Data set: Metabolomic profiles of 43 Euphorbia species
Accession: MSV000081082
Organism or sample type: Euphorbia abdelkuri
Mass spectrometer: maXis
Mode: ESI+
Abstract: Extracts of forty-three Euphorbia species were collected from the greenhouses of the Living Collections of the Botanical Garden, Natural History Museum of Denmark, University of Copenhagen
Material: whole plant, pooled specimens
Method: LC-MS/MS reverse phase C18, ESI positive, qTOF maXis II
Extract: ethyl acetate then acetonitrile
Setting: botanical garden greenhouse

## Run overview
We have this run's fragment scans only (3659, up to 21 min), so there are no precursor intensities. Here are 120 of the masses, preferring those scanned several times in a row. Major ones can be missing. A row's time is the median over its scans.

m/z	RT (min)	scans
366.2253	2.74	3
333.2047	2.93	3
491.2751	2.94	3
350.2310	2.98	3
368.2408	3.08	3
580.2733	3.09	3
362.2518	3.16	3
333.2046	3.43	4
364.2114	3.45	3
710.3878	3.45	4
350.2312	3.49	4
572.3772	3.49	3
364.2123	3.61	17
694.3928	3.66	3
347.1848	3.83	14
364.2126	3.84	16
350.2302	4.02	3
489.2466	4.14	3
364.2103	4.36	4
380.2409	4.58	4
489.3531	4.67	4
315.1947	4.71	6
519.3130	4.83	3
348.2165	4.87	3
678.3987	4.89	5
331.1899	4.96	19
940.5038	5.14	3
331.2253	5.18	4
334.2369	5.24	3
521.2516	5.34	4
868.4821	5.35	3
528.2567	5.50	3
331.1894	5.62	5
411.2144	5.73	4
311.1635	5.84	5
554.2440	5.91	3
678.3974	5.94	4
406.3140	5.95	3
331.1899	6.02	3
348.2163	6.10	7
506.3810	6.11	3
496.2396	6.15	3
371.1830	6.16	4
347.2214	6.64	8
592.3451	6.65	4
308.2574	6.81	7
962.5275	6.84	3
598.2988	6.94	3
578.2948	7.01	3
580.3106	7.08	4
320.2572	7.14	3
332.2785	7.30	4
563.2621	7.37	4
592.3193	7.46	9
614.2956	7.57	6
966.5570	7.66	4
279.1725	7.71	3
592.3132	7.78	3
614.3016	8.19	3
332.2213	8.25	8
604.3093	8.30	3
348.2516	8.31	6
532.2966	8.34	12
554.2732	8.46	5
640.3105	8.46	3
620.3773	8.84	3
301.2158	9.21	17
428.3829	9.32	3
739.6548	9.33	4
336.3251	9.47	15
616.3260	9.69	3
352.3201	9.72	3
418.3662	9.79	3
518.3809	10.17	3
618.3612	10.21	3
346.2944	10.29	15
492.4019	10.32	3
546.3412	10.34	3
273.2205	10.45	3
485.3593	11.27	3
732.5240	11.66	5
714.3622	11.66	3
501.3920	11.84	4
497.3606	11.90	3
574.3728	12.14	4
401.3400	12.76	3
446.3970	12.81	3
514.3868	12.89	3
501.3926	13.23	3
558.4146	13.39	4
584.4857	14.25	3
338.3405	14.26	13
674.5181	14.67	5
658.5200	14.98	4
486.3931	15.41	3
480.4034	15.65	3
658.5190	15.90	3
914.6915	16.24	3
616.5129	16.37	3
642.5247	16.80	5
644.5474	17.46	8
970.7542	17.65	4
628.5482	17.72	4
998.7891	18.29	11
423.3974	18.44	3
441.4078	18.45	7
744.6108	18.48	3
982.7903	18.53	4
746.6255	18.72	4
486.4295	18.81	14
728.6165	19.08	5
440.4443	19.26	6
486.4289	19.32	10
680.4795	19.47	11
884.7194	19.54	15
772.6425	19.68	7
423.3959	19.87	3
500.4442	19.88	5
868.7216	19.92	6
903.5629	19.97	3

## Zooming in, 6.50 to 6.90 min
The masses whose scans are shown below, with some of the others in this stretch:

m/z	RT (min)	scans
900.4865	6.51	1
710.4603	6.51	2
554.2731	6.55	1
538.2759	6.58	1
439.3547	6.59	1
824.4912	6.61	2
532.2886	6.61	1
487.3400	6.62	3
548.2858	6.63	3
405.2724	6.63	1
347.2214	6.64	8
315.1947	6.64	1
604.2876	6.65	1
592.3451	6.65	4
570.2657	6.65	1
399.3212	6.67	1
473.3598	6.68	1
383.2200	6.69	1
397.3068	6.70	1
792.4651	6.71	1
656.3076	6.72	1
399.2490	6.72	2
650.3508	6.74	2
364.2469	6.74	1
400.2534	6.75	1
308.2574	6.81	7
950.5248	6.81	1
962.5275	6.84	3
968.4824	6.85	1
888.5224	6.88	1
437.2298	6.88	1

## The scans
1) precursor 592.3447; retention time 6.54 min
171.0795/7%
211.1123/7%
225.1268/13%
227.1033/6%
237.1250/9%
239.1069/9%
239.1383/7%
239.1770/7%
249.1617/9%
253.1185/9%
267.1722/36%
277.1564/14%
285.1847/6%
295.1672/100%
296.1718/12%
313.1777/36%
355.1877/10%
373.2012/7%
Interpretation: C32H50NO9+; most likely C32H46O9 as [M+NH4]+. No structure assigned. Confidence 0.98.
Assigned peaks:
  171.0795: C12H11O+
  225.1268: C16H17O+
  237.1250: C17H17O+
  239.1770: C18H23+
  249.1617: C19H21+
  267.1722: C19H23O+
  277.1564: C20H21O+
  295.1672: C20H23O2+
  313.1777: C20H25O3+
  355.1877: C22H27O4+

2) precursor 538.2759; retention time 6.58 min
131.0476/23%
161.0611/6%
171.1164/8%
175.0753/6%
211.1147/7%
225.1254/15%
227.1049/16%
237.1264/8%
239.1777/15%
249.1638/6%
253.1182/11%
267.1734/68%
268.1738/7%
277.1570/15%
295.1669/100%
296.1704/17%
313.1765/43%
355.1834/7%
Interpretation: C31H40NO7+; most likely C31H36O7 as [M+NH4]+. No structure assigned. Confidence 0.74.
Assigned peaks:
  131.0476: C9H7O+
  171.1164: C13H15+
  225.1254: C16H17O+
  227.1049: C15H15O2+
  237.1264: C17H17O+
  239.1777: C18H23+
  267.1734: C19H23O+
  268.1738: C11H26NO6+
  277.1570: C20H21O+
  295.1669: C20H23O2+
  313.1765: C20H25O3+

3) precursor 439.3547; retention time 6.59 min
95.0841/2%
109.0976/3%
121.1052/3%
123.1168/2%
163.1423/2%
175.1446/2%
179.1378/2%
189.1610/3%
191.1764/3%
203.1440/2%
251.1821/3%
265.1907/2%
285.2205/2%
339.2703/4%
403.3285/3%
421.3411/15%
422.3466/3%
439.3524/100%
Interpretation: Ion formula probably C30H47O2+.

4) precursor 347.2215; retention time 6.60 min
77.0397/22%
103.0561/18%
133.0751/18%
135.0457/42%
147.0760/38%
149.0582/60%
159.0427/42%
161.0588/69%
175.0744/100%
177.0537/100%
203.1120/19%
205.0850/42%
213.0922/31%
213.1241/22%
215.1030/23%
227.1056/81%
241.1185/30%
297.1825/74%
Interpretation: Ranked ion formulas (unconfirmed): C21H31O4+, score 0.22. Low-mass fragments fit 133.0751 C8H9N2+.

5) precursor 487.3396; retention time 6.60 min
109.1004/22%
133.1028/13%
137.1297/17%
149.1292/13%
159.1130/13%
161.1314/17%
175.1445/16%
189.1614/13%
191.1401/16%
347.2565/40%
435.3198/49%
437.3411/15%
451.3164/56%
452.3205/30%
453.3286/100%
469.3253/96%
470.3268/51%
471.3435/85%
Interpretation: Mass differences fit 2 H2O to 451.3164. Low-mass fragments fit 161.1314 C12H17+, 109.1004 C8H13+.

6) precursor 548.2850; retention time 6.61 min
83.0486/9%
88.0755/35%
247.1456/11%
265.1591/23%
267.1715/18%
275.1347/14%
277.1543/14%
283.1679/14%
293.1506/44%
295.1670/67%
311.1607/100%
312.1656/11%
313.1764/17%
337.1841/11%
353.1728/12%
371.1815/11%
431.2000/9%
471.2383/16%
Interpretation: Ion formula probably C29H42NO9+. The call may need more than this one scan. Confidence 0.54.
Assigned peaks:
  83.0486: C5H7O+
  247.1456: C19H19+
  267.1715: C19H23O+
  283.1679: C19H23O2+
  293.1506: C20H21O2+
  295.1670: C20H23O2+
  311.1607: C20H23O3+
  313.1764: C20H25O3+
  337.1841: C15H29O8+
  353.1728: C22H25O4+
  371.1815: C22H27O5+

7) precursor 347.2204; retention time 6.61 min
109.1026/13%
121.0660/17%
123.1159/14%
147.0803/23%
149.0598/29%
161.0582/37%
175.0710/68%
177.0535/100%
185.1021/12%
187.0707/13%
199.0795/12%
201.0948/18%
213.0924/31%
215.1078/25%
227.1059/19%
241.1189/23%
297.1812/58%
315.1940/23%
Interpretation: Mass differences fit CH4O to 315.1940. Low-mass fragments fit 123.1159 C9H15+.

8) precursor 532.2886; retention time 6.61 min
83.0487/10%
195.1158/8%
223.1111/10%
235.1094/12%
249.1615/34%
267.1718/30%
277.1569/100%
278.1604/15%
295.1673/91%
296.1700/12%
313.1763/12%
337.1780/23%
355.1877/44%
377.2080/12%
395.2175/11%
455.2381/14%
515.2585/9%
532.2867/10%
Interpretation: C29H42NO8+; most likely C29H38O8 as [M+NH4]+. No structure assigned. Confidence 0.89. Class: Prenol lipids.
Assigned peaks:
  83.0487: C5H7O+
  195.1158: C15H15+
  223.1111: C16H15O+
  235.1094: C17H15O+
  249.1615: C19H21+
  267.1718: C19H23O+
  277.1569: C20H21O+
  295.1673: C20H23O2+
  313.1763: C20H25O3+
  337.1780: C22H25O3+
  355.1877: C22H27O4+
  395.2175: C25H31O4+
  455.2381: C27H35O6+ (loss of C2H7NO2)
  515.2585: C29H39O8+ (loss of NH3)
  532.2867: C29H42NO8+ (precursor)

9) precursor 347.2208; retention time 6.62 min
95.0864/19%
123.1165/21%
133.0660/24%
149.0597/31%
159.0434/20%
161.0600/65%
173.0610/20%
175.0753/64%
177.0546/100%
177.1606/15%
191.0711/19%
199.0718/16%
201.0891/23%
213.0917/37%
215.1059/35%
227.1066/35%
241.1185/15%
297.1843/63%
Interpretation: Low-mass fragments fit 123.1165 C9H15+.

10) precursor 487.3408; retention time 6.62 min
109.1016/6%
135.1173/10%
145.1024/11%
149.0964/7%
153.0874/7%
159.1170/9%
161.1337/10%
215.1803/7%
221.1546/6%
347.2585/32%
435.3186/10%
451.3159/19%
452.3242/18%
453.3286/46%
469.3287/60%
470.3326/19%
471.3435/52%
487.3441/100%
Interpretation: Mass differences fit H2O to 469.3287.

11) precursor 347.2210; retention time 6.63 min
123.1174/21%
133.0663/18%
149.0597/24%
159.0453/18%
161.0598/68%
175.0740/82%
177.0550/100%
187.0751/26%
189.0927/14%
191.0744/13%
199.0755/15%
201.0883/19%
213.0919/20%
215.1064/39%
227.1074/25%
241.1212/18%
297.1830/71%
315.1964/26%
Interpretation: No confident match or formula.

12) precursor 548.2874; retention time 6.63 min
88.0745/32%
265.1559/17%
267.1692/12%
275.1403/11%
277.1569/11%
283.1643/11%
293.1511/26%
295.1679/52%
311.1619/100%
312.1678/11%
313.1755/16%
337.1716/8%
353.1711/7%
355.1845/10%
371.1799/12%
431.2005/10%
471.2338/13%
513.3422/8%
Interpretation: Low-mass fragments fit 88.0745 C4H10NO+.

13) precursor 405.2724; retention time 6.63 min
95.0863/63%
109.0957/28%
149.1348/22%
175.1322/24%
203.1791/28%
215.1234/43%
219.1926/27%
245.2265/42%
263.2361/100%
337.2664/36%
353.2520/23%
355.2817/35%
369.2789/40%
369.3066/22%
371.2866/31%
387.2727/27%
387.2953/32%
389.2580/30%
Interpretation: Ion formula probably C23H37N2O4+.

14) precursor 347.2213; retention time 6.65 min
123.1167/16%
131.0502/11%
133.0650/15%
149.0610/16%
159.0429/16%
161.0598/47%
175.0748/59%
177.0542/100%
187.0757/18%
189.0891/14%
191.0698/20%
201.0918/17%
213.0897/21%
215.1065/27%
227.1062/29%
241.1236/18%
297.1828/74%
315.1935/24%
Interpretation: Ion formula probably C21H31O4+. Confidence 0.64.
Assigned peaks:
  123.1167: C9H15+
  159.0429: C10H7O2+
  175.0748: C11H11O2+
  177.0542: C10H9O3+
  189.0891: C12H13O2+
  191.0698: C11H11O3+
  297.1828: C20H25O2+
  315.1935: C20H27O3+ (loss of CH4O)

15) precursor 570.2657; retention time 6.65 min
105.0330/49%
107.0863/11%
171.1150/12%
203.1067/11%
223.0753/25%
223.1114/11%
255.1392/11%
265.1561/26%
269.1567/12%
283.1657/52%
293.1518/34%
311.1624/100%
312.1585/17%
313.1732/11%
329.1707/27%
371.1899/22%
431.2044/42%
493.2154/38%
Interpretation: The ion is C31H40NO9+. Confidence 1.00.
Assigned peaks:
  105.0330: C7H5O+
  171.1150: C13H15+
  265.1561: C19H21O+
  269.1567: C11H25O7+
  293.1518: C20H21O2+
  311.1624: C20H23O3+
  312.1585: C19H22NO3+
  371.1899: C18H29NO7+•
  431.2044: C24H31O7+

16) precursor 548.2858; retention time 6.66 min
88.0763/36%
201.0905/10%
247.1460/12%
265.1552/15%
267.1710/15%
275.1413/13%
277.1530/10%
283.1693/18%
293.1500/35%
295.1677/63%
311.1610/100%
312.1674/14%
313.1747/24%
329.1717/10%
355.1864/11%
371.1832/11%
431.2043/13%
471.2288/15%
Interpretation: Not annotated.

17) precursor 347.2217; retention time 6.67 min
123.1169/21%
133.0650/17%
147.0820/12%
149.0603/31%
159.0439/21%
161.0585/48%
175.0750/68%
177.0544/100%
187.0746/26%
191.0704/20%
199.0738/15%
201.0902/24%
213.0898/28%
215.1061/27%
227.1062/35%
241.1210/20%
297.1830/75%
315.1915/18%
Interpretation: Unknown.

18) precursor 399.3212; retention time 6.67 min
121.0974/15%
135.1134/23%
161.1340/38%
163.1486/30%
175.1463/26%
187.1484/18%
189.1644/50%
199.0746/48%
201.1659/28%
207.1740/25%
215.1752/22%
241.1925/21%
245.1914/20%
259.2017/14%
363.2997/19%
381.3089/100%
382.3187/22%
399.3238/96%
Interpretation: Mass differences fit H2O to 381.3089, 2 H2O to 363.2997.

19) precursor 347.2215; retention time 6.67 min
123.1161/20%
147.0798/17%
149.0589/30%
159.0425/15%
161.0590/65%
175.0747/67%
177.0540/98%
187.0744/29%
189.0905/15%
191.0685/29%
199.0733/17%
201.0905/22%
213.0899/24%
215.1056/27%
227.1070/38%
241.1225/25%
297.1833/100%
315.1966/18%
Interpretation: Ion formula probably C21H31O4+. Confidence 0.64.
Assigned peaks:
  123.1161: C9H15+
  147.0798: C10H11O+
  149.0589: C9H9O2+
  159.0425: C10H7O2+
  161.0590: C10H9O2+
  175.0747: C11H11O2+
  177.0540: C10H9O3+
  187.0744: C12H11O2+
  189.0905: C12H13O2+
  191.0685: C11H11O3+
  201.0905: C13H13O2+
  215.1056: C14H15O2+
  297.1833: C20H25O2+

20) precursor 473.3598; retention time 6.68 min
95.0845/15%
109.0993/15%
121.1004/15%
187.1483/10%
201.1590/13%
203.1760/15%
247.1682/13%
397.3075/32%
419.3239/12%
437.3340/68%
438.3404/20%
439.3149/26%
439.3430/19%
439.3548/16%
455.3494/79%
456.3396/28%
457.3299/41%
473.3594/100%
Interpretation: Ion formula probably C30H49O4+. This ion alone may not settle the call.

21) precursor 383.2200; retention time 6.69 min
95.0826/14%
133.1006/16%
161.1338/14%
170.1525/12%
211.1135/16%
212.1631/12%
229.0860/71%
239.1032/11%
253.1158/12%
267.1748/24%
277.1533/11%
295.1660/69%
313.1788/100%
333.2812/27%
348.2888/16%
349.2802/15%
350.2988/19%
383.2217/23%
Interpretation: The ion is C24H31O4+.

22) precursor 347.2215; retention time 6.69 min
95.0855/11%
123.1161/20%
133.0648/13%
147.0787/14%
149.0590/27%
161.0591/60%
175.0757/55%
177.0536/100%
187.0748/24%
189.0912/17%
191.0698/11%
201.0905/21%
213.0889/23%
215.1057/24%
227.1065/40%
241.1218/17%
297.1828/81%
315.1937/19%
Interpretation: Ion formula probably C21H31O4+. Confidence 0.64.
Assigned peaks:
  95.0855: C7H11+
  123.1161: C9H15+
  133.0648: C9H9O+
  147.0787: C10H11O+
  149.0590: C9H9O2+
  161.0591: C10H9O2+
  177.0536: C10H9O3+
  187.0748: C12H11O2+
  191.0698: C11H11O3+
  201.0905: C13H13O2+
  215.1057: C14H15O2+
  297.1828: C20H25O2+
  315.1937: C20H27O3+ (loss of CH4O)

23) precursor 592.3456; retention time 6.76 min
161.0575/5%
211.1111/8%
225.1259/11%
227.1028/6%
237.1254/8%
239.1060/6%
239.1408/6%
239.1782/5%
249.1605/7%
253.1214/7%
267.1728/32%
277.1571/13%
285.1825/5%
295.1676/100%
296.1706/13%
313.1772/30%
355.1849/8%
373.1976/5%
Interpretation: C32H50NO9+; most likely C32H46O9 as [M+NH4]+. No structure assigned. Confidence 0.99. Class: Prenol lipids.
Assigned peaks:
  211.1111: C15H15O+
  225.1259: C16H17O+
  237.1254: C17H17O+
  239.1060: C16H15O2+
  239.1408: C17H19O+
  239.1782: C18H23+
  253.1214: C17H17O2+
  267.1728: C19H23O+
  277.1571: C20H21O+
  285.1825: C19H25O2+
  295.1676: C20H23O2+
  313.1772: C20H25O3+
  373.1976: C22H29O5+

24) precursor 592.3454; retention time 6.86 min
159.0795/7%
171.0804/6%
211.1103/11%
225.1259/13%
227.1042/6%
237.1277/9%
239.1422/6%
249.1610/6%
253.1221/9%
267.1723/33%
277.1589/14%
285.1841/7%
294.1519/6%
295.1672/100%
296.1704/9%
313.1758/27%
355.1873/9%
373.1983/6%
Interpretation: C32H50NO9+; most likely C32H46O9 as [M+NH4]+. No structure assigned. Confidence 0.98. Class: Prenol lipids.
Assigned peaks:
  159.0795: C11H11O+
  211.1103: C15H15O+
  225.1259: C16H17O+
  227.1042: C15H15O2+
  239.1422: C17H19O+
  249.1610: C19H21+
  267.1723: C19H23O+
  285.1841: C19H25O2+
  294.1519: C12H24NO7+
  295.1672: C20H23O2+
  355.1873: C22H27O4+
  373.1983: C22H29O5+

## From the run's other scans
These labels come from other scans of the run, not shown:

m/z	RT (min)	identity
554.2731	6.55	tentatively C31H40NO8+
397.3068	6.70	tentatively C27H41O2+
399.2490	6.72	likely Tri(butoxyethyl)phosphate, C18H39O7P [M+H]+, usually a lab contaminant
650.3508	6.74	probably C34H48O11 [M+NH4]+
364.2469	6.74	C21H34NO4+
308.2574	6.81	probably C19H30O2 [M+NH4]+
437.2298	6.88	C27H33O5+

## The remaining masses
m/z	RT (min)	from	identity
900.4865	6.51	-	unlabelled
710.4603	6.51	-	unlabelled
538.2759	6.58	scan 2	probably C31H36O7 [M+NH4]+
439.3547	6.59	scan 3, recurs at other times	tentatively C30H47O2+ (perhaps background, or a peak's tail)
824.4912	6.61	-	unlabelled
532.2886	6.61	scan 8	probably C29H38O8 [M+NH4]+
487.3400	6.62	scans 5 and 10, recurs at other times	unlabelled (perhaps background, or a peak's tail)
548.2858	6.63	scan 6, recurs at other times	tentatively C29H42NO9+ (perhaps background, or a peak's tail)
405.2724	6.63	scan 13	tentatively C23H37N2O4+
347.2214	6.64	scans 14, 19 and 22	tentatively C21H31O4+
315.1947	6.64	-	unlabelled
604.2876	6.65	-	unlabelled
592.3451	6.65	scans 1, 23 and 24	probably C32H46O9 [M+NH4]+
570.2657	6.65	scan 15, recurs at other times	C31H40NO9+ (perhaps background, or a peak's tail)
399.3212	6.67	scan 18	unlabelled
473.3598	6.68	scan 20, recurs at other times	tentatively C30H49O4+ (perhaps background, or a peak's tail)
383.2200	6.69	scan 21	probably C24H31O4+
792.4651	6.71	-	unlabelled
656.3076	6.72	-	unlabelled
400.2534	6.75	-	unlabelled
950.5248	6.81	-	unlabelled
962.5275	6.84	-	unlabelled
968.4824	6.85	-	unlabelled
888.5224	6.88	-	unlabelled